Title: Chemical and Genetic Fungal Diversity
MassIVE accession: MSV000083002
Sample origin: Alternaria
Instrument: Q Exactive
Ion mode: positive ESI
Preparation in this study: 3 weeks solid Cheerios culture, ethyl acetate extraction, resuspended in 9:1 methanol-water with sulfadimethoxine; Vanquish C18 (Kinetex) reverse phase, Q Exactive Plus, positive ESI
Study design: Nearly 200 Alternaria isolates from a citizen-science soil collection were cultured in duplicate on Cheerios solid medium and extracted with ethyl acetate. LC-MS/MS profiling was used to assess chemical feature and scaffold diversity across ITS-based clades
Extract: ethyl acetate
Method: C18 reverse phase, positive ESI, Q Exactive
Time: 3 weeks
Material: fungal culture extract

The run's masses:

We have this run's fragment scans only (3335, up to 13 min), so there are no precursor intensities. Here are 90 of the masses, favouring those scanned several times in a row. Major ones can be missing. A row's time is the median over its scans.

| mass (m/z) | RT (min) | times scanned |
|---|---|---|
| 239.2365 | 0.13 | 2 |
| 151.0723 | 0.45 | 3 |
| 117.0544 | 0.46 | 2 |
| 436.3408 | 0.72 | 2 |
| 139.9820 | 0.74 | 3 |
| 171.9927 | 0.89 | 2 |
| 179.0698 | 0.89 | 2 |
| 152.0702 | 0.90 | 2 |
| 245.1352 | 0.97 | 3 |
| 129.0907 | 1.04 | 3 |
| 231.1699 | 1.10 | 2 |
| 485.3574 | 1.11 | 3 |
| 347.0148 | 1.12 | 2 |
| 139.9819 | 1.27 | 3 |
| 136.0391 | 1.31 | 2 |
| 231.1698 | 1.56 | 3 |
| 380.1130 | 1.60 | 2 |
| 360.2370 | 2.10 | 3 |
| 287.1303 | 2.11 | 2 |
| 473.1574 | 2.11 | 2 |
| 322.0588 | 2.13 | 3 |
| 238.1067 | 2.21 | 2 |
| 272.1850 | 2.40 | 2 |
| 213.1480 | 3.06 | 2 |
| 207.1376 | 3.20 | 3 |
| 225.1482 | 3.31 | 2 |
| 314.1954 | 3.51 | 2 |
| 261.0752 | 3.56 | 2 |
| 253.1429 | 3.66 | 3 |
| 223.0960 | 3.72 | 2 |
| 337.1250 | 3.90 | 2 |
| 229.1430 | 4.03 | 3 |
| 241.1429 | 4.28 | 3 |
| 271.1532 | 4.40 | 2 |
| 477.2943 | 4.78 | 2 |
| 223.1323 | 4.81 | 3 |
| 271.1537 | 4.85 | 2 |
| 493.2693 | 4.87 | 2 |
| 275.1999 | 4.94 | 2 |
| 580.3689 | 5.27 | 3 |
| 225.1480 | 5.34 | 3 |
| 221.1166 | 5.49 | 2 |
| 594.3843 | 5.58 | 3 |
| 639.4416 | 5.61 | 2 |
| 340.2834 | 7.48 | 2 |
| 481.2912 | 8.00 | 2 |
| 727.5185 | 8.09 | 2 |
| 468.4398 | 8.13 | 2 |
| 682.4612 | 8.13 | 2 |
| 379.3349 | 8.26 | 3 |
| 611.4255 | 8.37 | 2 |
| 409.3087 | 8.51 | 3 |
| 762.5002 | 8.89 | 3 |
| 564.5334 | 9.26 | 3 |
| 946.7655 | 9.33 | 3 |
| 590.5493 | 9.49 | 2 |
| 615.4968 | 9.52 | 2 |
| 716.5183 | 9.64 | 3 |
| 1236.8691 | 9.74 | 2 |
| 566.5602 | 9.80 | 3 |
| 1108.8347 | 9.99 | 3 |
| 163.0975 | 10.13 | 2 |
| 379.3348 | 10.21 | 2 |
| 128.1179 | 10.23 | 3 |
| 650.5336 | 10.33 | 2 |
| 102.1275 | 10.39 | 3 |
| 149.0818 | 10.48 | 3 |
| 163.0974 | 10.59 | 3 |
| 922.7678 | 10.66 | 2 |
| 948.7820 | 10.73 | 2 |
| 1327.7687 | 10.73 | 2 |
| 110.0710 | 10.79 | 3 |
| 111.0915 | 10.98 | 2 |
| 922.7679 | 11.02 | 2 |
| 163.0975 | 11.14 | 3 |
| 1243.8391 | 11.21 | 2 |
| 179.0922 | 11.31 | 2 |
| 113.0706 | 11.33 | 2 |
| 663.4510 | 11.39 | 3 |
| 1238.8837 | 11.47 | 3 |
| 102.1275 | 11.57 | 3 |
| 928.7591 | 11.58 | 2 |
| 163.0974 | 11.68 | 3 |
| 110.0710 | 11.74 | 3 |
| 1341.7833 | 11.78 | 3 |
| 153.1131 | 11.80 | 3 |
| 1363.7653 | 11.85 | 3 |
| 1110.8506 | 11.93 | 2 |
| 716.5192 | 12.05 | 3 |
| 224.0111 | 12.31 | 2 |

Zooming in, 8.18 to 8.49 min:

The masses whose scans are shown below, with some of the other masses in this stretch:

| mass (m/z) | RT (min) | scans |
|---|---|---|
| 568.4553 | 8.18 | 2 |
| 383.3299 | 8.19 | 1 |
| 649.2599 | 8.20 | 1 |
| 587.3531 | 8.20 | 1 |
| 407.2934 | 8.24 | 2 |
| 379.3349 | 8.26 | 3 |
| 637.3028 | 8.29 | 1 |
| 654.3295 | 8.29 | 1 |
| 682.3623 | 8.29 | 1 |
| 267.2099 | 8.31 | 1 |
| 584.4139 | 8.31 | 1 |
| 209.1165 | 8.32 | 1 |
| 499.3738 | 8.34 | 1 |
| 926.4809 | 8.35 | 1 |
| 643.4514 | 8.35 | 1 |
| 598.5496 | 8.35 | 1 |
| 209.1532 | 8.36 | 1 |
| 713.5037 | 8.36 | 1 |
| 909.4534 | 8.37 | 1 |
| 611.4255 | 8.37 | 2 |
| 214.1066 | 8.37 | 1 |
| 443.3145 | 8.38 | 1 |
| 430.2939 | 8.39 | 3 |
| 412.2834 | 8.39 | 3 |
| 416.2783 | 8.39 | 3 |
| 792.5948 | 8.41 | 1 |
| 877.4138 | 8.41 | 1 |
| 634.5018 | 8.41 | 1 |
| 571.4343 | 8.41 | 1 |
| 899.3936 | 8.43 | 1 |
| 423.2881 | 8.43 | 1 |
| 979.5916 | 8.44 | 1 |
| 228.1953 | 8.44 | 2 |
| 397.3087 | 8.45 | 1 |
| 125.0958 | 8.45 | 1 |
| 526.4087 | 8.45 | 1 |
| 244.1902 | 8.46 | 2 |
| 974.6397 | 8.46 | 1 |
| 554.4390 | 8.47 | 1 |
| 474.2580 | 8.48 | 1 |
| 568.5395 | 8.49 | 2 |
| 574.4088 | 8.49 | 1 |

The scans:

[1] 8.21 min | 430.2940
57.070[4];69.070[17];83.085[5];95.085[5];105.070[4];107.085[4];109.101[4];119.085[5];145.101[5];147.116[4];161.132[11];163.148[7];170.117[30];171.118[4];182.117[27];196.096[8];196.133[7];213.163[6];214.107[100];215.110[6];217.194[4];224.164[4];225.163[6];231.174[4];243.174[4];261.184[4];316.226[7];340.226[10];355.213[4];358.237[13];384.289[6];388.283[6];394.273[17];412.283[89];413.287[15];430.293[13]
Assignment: C26H39NO4, [M+H]+, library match (level 2). SMILES CCC(C)c1c(O)c(C(=O)C2C3C(C)CC(C)CC3C=CC2C2(C)OC2C)c(O)n1C.
Peak assignments: 430.293 = C26H40NO4+ (precursor); 412.283 = C26H38NO3+; 394.273 = C26H36NO2+; 388.283 = C24H38NO3+; 384.289 = C25H38NO2+; 358.237 = C22H32NO3+ from *C1C=CC2CC(C)CC(C)C2C1C(=O)c1c(O)c(C(C)CC)n(C)c1O; 340.226 = C22H30NO2+; 316.226 = C20H30NO2+; 261.184 = C17H25O2+ from *C(=O)C1C2C(C)CC(C)CC2C=CC1C1(C)OC1C; 243.174 = C17H23O+; 231.174 = C16H23O+; 225.163 = C17H21+; 224.164 = C13H22NO2+; 217.194 = C16H25+; 214.107 = C10H16NO4+; 213.163 = C16H21+; 196.133 = C11H18NO2+; 196.096 = C10H14NO3+ from *C(=O)c1c(O)c(C(C)CC)n(C)c1O; 182.117 = C10H16NO2+; 170.117 = C9H16NO2+ from *c1c(O)c(C(C)CC)n(C)c1O; 163.148 = C12H19+; 161.132 = C12H17+; 147.116 = C11H15+; 145.101 = C11H13+; 119.085 = C9H11+; 109.101 = C8H13+; 107.085 = C8H11+; 105.070 = C8H9+; 95.085 = C7H11+; 69.070 = C5H9+; 57.070 = C4H9+ from *C(C)CC

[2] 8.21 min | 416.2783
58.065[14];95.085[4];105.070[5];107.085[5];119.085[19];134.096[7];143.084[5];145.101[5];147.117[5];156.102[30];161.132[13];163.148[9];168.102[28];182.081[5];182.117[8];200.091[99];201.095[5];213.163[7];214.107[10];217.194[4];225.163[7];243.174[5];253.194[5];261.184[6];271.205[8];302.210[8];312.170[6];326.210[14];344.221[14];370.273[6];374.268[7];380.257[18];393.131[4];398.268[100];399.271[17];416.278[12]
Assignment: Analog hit: a known compound | CCC(C)c1c(O)c(C(=O)C2C3C(C)CC(C)CC3C=CC2C2(C)OC2C)c(O)n1C | [M+H]+ | delta -14.0157 | -CH2. That gives C25H37NO4 ([M+H]+). Likely change: one CH2 fewer (demethylated form or lower homolog). The scaffold is a hypothesis.
Peak assignments: 416.278 = C25H38NO4+ (precursor); 398.268 = C25H36NO3+; 380.257 = C25H34NO2+; 374.268 = C23H36NO3+; 370.273 = C24H36NO2+; 344.221 = C21H30NO3+; 326.210 = C21H28NO2+; 302.210 = C19H28NO2+; 261.184 = C17H25O2+; 243.174 = C17H23O+; 225.163 = C17H21+; 217.194 = C16H25+; 214.107 = C10H16NO4+; 213.163 = C16H21+; 200.091 = C9H14NO4+; 182.117 = C10H16NO2+; 182.081 = C9H12NO3+; 168.102 = C9H14NO2+; 163.148 = C12H19+; 161.132 = C12H17+; 156.102 = C8H14NO2+; 147.117 = C11H15+; 145.101 = C11H13+; 119.085 = C9H11+; 107.085 = C8H11+; 105.070 = C8H9+; 95.085 = C7H11+

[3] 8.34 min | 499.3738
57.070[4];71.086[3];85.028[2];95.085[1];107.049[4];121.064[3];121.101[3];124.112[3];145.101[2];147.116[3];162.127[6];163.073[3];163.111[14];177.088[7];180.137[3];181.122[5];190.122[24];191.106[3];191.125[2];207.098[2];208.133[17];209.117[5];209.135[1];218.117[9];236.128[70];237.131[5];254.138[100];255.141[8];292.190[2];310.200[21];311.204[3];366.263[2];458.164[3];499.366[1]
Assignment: Ion formula probably C27H51N2O6+.
Peak assignments: 310.200 = C17H28NO4+; 254.138 = C13H20NO4+; 236.128 = C13H18NO3+; 218.117 = C13H16NO2+; 209.117 = C12H17O3+; 208.133 = C12H18NO2+; 190.122 = C12H16NO+; 181.122 = C11H17O2+; 163.111 = C11H15O+; 162.127 = C11H16N+; 57.070 = C4H9+

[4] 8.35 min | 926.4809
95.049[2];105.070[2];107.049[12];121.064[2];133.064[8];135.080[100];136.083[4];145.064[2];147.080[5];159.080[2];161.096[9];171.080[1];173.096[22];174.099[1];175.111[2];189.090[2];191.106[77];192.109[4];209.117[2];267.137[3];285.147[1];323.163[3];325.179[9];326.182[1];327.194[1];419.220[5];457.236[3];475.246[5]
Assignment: Tentatively CC(C)(c1ccc(OCC(O)COc2ccc(C(C)(C)c3ccc(OCC4CO4)cc3)cc2)cc1)c1ccc(OCC(O)COc2ccc(C(C)(C)c3ccc(OCC4CO4)cc3)cc2)cc1 (C57H64O10, [M+NH4]+).
Candidates for C57H64O10 [M+NH4]+, with the chance of each: CC(C)(c1ccc(OCC(O)COc2ccc(C(C)(C)c3ccc(OCC4CO4)cc3)cc2)cc1)c1ccc(OCC(O)COc2ccc(C(C)(C)c3ccc(OCC4CO4)cc3)cc2)cc1: 65%; none of these: 35%
Peak assignments: 475.246 = C30H35O5+; 419.220 = C27H31O4+; 325.179 = C21H25O3+; 191.106 = C12H15O2+; 173.096 = C12H13O+; 161.096 = C11H13O+; 147.080 = C10H11O+; 135.080 = C9H11O+; 133.064 = C9H9O+; 107.049 = C7H7O+

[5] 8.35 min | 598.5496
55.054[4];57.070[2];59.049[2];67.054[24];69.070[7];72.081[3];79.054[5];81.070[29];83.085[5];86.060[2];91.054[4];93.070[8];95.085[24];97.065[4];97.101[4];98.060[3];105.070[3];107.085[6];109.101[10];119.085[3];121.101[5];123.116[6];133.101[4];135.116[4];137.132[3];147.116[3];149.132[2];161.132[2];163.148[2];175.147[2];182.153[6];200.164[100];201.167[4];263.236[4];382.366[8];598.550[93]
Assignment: Fragments with one fitting formula: 123.116 C9H15+, 109.101 C8H13+, 107.085 C8H11+, 95.085 C7H11+, 93.070 C7H9+, 83.085 C6H11+, 81.070 C6H9+, 79.054 C6H7+, 69.070 C5H9+, 67.054 C5H7+. Ranked ion formulas (unconfirmed): C35H72N3O4+ 0.13. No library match.

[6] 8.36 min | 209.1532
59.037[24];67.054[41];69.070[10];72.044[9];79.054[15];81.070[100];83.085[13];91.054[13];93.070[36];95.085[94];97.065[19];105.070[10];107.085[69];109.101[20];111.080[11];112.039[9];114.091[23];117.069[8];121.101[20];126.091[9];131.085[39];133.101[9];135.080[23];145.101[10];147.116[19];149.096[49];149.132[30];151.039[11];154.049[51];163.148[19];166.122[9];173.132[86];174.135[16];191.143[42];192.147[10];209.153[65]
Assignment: The ion is C13H21O2+.
Peak assignments: 209.153 = C13H21O2+ (precursor); 191.143 = C13H19O+; 173.132 = C13H17+; 163.148 = C12H19+; 149.132 = C11H17+; 149.096 = C10H13O+; 147.116 = C11H15+; 145.101 = C11H13+; 135.080 = C9H11O+; 133.101 = C10H13+; 131.085 = C10H11+; 121.101 = C9H13+; 111.080 = C7H11O+; 109.101 = C8H13+; 107.085 = C8H11+; 105.070 = C8H9+; 97.065 = C6H9O+; 95.085 = C7H11+; 93.070 = C7H9+; 91.054 = C7H7+; 83.085 = C6H11+; 81.070 = C6H9+; 79.054 = C6H7+; 69.070 = C5H9+; 67.054 = C5H7+

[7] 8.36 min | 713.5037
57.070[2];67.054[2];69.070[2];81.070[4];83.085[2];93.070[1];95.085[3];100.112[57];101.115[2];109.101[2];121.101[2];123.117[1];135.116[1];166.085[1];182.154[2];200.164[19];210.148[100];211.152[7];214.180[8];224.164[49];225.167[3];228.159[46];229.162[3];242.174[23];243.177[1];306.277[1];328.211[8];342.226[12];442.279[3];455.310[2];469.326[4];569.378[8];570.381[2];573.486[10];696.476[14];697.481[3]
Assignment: Level 3: related to the [M+NH4]+ ion of a known compound, CCC(C)C1C(=O)OC(C(C)C)C(=O)N(C)C(C(C)C)C(=O)OC(C(C)C)C(=O)N(C)C(C(C)C)C(=O)OC(CC(C)C)C(=O)N1C, with +C2H4 (+28.0313 Da). So [M+NH4]+ of C37H65N3O9. The scaffold is a hypothesis.
Peak assignments: 696.476 = C37H66N3O9+; 569.378 = C30H53N2O8+; 469.326 = C25H45N2O6+; 455.310 = C24H43N2O6+; 328.211 = C17H30NO5+; 242.174 = C13H24NO3+; 228.159 = C12H22NO3+; 224.164 = C13H22NO2+; 214.180 = C12H24NO2+; 210.148 = C12H20NO2+; 200.164 = C11H22NO2+; 182.154 = C11H20NO+; 166.085 = C9H12NO2+; 100.112 = C6H14N+; 83.085 = C6H11+; 69.070 = C5H9+

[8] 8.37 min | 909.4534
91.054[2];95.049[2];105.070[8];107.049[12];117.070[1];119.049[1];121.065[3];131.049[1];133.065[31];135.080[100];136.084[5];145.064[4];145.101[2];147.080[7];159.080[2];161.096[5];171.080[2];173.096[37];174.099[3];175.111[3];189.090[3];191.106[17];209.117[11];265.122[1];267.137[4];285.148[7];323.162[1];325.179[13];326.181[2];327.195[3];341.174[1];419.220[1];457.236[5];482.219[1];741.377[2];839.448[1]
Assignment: Comes out with scan 4, and together they fit one molecule, C57H64O10, as [M+NH4]+ there and [M+H]+ here. Tentatively CC(C)(c1ccc(OCC(O)COc2ccc(C(C)(C)c3ccc(OCC4CO4)cc3)cc2)cc1)c1ccc(OCC(O)COc2ccc(C(C)(C)c3ccc(OCC4CO4)cc3)cc2)cc1 (C57H64O10, [M+H]+).
Candidates for C57H64O10 [M+H]+, with the chance of each: CC(C)(c1ccc(OCC(O)COc2ccc(C(C)(C)c3ccc(OCC4CO4)cc3)cc2)cc1)c1ccc(OCC(O)COc2ccc(C(C)(C)c3ccc(OCC4CO4)cc3)cc2)cc1: 56%; none of these: 44%
Peak assignments: 457.236 = C30H33O4+; 325.179 = C21H25O3+; 285.148 = C18H21O3+; 209.117 = C12H17O3+; 191.106 = C12H15O2+; 173.096 = C12H13O+; 161.096 = C11H13O+; 147.080 = C10H11O+; 135.080 = C9H11O+; 133.065 = C9H9O+; 107.049 = C7H7O+; 105.070 = C8H9+

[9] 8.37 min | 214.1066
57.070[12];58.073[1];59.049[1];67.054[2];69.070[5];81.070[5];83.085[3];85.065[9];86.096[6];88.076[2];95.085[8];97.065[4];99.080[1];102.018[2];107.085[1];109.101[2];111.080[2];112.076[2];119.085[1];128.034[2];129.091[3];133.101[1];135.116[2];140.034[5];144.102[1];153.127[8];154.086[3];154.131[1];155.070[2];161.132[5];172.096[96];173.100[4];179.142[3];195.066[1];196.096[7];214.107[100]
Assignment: The ion is C10H16NO4+.
Peak assignments: 214.107 = C10H16NO4+ (precursor); 196.096 = C10H14NO3+; 172.096 = C8H14NO3+; 140.034 = C6H6NO3+; 97.065 = C6H9O+; 95.085 = C7H11+; 86.096 = C5H12N+; 85.065 = C5H9O+; 81.070 = C6H9+; 69.070 = C5H9+; 57.070 = C4H9+

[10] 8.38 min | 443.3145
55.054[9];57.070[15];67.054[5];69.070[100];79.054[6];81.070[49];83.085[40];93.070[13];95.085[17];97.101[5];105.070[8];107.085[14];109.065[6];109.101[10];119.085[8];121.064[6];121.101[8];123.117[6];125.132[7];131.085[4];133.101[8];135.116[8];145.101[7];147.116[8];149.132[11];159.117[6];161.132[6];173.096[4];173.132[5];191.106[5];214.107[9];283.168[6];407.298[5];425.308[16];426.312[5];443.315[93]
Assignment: The ion is C28H43O4+.
Peak assignments: 443.315 = C28H43O4+ (precursor); 283.168 = C19H23O2+; 191.106 = C12H15O2+; 173.132 = C13H17+; 173.096 = C12H13O+; 161.132 = C12H17+; 159.117 = C12H15+; 149.132 = C11H17+; 147.116 = C11H15+; 145.101 = C11H13+; 135.116 = C10H15+; 133.101 = C10H13+; 131.085 = C10H11+; 125.132 = C9H17+; 123.117 = C9H15+; 121.101 = C9H13+; 121.064 = C8H9O+; 119.085 = C9H11+; 109.101 = C8H13+; 109.065 = C7H9O+; 107.085 = C8H11+; 105.070 = C8H9+; 97.101 = C7H13+; 95.085 = C7H11+; 93.070 = C7H9+; 83.085 = C6H11+; 81.070 = C6H9+; 79.054 = C6H7+; 69.070 = C5H9+; 67.054 = C5H7+; 57.070 = C4H9+; 55.054 = C4H7+

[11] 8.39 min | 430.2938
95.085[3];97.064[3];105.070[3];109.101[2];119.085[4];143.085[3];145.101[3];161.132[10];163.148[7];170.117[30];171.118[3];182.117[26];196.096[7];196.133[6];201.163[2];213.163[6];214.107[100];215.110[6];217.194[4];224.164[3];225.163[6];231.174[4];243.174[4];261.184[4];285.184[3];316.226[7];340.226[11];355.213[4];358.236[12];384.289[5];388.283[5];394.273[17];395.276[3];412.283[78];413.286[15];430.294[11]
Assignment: Level 2: C26H39NO4 | [M+H]+ | CCC(C)c1c(O)c(C(=O)C2C3C(C)CC(C)CC3C=CC2C2(C)OC2C)c(O)n1C.
Peak assignments: 430.294 = C26H40NO4+ (precursor); 412.283 = C26H38NO3+; 394.273 = C26H36NO2+; 388.283 = C24H38NO3+; 384.289 = C25H38NO2+; 358.236 = C22H32NO3+ from *C1C=CC2CC(C)CC(C)C2C1C(=O)c1c(O)c(C(C)CC)n(C)c1O; 340.226 = C22H30NO2+; 316.226 = C20H30NO2+; 285.184 = C19H25O2+; 261.184 = C17H25O2+ from *C(=O)C1C2C(C)CC(C)CC2C=CC1C1(C)OC1C; 243.174 = C17H23O+; 231.174 = C16H23O+; 225.163 = C17H21+; 224.164 = C13H22NO2+; 217.194 = C16H25+; 214.107 = C10H16NO4+; 213.163 = C16H21+; 201.163 = C15H21+; 196.133 = C11H18NO2+; 196.096 = C10H14NO3+ from *C(=O)c1c(O)c(C(C)CC)n(C)c1O; 182.117 = C10H16NO2+; 170.117 = C9H16NO2+ from *c1c(O)c(C(C)CC)n(C)c1O; 163.148 = C12H19+; 161.132 = C12H17+; 145.101 = C11H13+; 143.085 = C11H11+; 119.085 = C9H11+; 109.101 = C8H13+; 105.070 = C8H9+; 97.064 = C6H9O+; 95.085 = C7H11+

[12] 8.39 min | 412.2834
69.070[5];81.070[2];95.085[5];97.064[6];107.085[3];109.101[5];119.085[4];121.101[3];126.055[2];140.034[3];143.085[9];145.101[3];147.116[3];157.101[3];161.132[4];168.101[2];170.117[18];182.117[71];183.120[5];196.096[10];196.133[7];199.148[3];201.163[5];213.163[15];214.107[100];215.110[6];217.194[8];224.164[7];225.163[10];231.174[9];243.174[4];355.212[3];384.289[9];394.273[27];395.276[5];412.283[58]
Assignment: The ion is C26H38NO3+.
Peak assignments: 412.283 = C26H38NO3+ (precursor); 394.273 = C26H36NO2+; 384.289 = C25H38NO2+; 243.174 = C17H23O+; 231.174 = C16H23O+; 225.163 = C17H21+; 224.164 = C13H22NO2+; 217.194 = C16H25+; 213.163 = C16H21+; 201.163 = C15H21+; 196.133 = C11H18NO2+; 196.096 = C10H14NO3+; 182.117 = C10H16NO2+; 170.117 = C9H16NO2+; 143.085 = C11H11+; 119.085 = C9H11+; 109.101 = C8H13+; 97.064 = C6H9O+; 95.085 = C7H11+; 69.070 = C5H9+

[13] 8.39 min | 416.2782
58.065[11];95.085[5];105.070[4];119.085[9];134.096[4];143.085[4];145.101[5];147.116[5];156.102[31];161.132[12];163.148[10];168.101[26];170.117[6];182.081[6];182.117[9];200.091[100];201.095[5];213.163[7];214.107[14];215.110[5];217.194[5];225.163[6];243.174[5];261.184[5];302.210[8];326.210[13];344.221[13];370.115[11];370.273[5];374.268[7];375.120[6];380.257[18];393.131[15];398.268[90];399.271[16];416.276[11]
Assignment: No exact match. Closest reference: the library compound, CCC(C)c1c(O)c(C(=O)C2C3C(C)CC(C)CC3C=CC2C2(C)OC2C)c(O)n1C ([M+H]+ 430.2952), shifted by -14.0157 (-CH2). That gives C25H37NO4 ([M+H]+). Probably one CH2 fewer (demethylated form or lower homolog); the site is not known. The link is tentative.
Peak assignments: 416.276 = C25H38NO4+ (precursor); 398.268 = C25H36NO3+; 380.257 = C25H34NO2+; 374.268 = C23H36NO3+; 370.273 = C24H36NO2+; 344.221 = C21H30NO3+; 326.210 = C21H28NO2+; 302.210 = C19H28NO2+; 261.184 = C17H25O2+; 243.174 = C17H23O+; 225.163 = C17H21+; 217.194 = C16H25+; 214.107 = C10H16NO4+; 213.163 = C16H21+; 200.091 = C9H14NO4+; 182.117 = C10H16NO2+; 182.081 = C9H12NO3+; 170.117 = C9H16NO2+; 168.101 = C9H14NO2+; 163.148 = C12H19+; 161.132 = C12H17+; 156.102 = C8H14NO2+; 147.116 = C11H15+; 145.101 = C11H13+; 143.085 = C11H11+; 119.085 = C9H11+; 105.070 = C8H9+; 95.085 = C7H11+

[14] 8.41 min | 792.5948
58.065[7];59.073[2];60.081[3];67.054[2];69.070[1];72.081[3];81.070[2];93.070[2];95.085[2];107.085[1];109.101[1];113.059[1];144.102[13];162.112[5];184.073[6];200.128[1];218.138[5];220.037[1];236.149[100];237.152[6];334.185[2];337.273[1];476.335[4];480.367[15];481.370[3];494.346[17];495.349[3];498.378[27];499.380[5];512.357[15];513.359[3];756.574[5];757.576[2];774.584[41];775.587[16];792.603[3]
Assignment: Precursor loses H2O to 774.584. Fragments with one fitting formula: 162.112 C7H16NO3+, 144.102 C7H14NO2+, 58.065 C3H8N+. No formula scored well. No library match.

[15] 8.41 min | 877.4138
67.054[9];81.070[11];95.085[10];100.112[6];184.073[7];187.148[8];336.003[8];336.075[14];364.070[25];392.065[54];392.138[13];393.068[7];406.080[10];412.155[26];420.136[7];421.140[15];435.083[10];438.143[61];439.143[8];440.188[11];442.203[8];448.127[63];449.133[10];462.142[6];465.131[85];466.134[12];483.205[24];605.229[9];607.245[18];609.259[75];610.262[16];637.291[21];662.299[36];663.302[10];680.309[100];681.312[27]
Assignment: Fragments with one fitting formula: 100.112 C6H14N+, 95.085 C7H11+, 81.070 C6H9+, 67.054 C5H7+. No formula scored well. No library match.

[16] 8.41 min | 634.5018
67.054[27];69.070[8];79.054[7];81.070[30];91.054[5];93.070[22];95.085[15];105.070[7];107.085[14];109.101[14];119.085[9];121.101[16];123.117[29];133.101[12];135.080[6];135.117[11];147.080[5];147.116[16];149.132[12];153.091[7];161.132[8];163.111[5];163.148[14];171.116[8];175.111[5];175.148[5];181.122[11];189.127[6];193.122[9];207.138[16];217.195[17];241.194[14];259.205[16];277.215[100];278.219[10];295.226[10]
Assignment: Ion C38H68NO6+, likely [M+NH4]+ of C38H64O6; structure open.
Peak assignments: 295.226 = C18H31O3+; 277.215 = C18H29O2+; 259.205 = C18H27O+; 241.194 = C18H25+; 217.195 = C16H25+; 207.138 = C13H19O2+; 193.122 = C12H17O2+; 189.127 = C13H17O+; 181.122 = C11H17O2+; 175.148 = C13H19+; 175.111 = C12H15O+; 171.116 = C13H15+; 163.148 = C12H19+; 163.111 = C11H15O+; 161.132 = C12H17+; 153.091 = C9H13O2+; 149.132 = C11H17+; 147.116 = C11H15+; 147.080 = C10H11O+; 135.117 = C10H15+; 135.080 = C9H11O+; 133.101 = C10H13+; 123.117 = C9H15+; 121.101 = C9H13+; 119.085 = C9H11+; 109.101 = C8H13+; 107.085 = C8H11+; 105.070 = C8H9+; 95.085 = C7H11+; 93.070 = C7H9+; 91.054 = C7H7+; 81.070 = C6H9+; 79.054 = C6H7+; 69.070 = C5H9+; 67.054 = C5H7+

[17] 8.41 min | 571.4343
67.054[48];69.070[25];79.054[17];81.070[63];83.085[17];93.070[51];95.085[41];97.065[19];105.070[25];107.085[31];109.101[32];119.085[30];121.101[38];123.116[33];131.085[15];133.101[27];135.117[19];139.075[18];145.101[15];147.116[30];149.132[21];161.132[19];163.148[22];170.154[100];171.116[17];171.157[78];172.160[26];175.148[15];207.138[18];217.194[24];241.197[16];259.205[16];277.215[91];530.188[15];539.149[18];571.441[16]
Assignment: The ion is C36H59O5+.
Peak assignments: 571.441 = C36H59O5+ (precursor); 277.215 = C18H29O2+; 259.205 = C18H27O+; 217.194 = C16H25+; 207.138 = C13H19O2+; 175.148 = C13H19+; 171.116 = C13H15+; 163.148 = C12H19+; 161.132 = C12H17+; 149.132 = C11H17+; 147.116 = C11H15+; 145.101 = C11H13+; 139.075 = C8H11O2+; 135.117 = C10H15+; 133.101 = C10H13+; 131.085 = C10H11+; 123.116 = C9H15+; 121.101 = C9H13+; 119.085 = C9H11+; 109.101 = C8H13+; 107.085 = C8H11+; 105.070 = C8H9+; 97.065 = C6H9O+; 95.085 = C7H11+; 93.070 = C7H9+; 83.085 = C6H11+; 81.070 = C6H9+; 79.054 = C6H7+; 69.070 = C5H9+; 67.054 = C5H7+

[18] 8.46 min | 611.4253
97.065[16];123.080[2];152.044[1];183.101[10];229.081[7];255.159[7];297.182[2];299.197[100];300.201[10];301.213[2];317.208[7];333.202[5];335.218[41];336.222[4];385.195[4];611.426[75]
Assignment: Ion formula probably C36H60NaO6+. This ion alone may not settle the call.
Peak assignments: 611.426 = C36H60NaO6+ (precursor); 335.218 = C18H32NaO4+; 333.202 = C18H30NaO4+; 317.208 = C18H30NaO3+; 299.197 = C18H28NaO2+; 255.159 = C14H23O4+; 183.101 = C10H15O3+; 97.065 = C6H9O+

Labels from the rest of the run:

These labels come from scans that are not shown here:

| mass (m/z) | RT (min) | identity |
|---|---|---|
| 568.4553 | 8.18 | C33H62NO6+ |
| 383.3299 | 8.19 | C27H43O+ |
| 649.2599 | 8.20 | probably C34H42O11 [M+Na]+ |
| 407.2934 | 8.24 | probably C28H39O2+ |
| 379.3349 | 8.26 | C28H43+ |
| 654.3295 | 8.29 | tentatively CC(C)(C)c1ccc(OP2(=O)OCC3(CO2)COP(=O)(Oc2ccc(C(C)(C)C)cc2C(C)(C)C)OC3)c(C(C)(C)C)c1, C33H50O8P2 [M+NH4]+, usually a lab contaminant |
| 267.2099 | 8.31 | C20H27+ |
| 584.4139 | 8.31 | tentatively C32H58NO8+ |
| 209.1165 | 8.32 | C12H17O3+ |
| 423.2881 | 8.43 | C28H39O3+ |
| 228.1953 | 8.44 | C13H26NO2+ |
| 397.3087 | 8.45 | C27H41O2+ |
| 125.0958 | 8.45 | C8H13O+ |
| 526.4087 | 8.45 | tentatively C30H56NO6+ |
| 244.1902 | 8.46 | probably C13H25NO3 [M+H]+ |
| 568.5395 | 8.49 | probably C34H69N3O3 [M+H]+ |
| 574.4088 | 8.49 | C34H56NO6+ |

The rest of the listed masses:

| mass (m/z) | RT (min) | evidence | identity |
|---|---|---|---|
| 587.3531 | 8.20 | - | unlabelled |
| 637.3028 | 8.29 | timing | probably [M+H]+ of the molecule that gives 654.3295 (C33H50O8P2), usually a lab contaminant |
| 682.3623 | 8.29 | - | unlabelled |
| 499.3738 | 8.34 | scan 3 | tentatively C27H51N2O6+ |
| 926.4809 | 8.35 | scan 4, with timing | probably [M+NH4]+ of the molecule that gives 909.4534 (C57H64O10), usually a lab contaminant |
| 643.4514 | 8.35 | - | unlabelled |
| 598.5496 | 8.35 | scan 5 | unlabelled |
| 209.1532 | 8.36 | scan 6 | C13H21O2+ |
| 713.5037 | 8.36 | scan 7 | probably C37H65N3O9 [M+NH4]+ |
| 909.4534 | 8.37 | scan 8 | tentatively CC(C)(c1ccc(OCC(O)COc2ccc(C(C)(C)c3ccc(OCC4CO4)cc3)cc2)cc1)c1ccc(OCC(O)COc2ccc(C(C)(C)c3ccc(OCC4CO4)cc3)cc2)cc1, C57H64O10 [M+H]+, usually a lab contaminant |
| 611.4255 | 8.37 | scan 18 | tentatively C36H60NaO6+ |
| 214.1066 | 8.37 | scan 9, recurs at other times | C10H16NO4+ (perhaps background, or a peak's tail) |
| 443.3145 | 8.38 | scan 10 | C28H43O4+ |
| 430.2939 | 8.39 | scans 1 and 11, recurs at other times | putatively CCC(C)c1c(O)c(C(=O)C2C3C(C)CC(C)CC3C=CC2C2(C)OC2C)c(O)n1C, C26H39NO4 [M+H]+ (perhaps background, or a peak's tail) |
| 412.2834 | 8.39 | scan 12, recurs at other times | C26H38NO3+ (perhaps background, or a peak's tail) |
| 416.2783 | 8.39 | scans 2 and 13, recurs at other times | probably C25H37NO4 [M+H]+ (perhaps background, or a peak's tail) |
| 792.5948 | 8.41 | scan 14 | unlabelled |
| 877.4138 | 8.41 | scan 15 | unlabelled |
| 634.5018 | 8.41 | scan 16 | probably C38H64O6 [M+NH4]+ |
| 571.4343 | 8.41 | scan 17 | C36H59O5+ |
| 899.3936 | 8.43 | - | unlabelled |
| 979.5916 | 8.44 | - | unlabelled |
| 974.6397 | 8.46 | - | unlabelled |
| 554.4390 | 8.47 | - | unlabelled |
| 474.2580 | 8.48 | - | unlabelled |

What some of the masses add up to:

- At 8.29 min, 2 masses probably come from one molecule, tentatively CC(C)(C)c1ccc(OP2(=O)OCC3(CO2)COP(=O)(Oc2ccc(C(C)(C)C)cc2C(C)(C)C)OC3)c(C(C)(C)C)c1 (C33H50O8P2), usually a lab contaminant: 654.3295 [M+NH4]+ and 637.3028 [M+H]+.
- At 8.37 min, 2 masses probably come from one molecule, tentatively CC(C)(c1ccc(OCC(O)COc2ccc(C(C)(C)c3ccc(OCC4CO4)cc3)cc2)cc1)c1ccc(OCC(O)COc2ccc(C(C)(C)c3ccc(OCC4CO4)cc3)cc2)cc1 (C57H64O10), usually a lab contaminant: 909.4534 [M+H]+ and 926.4809 [M+NH4]+.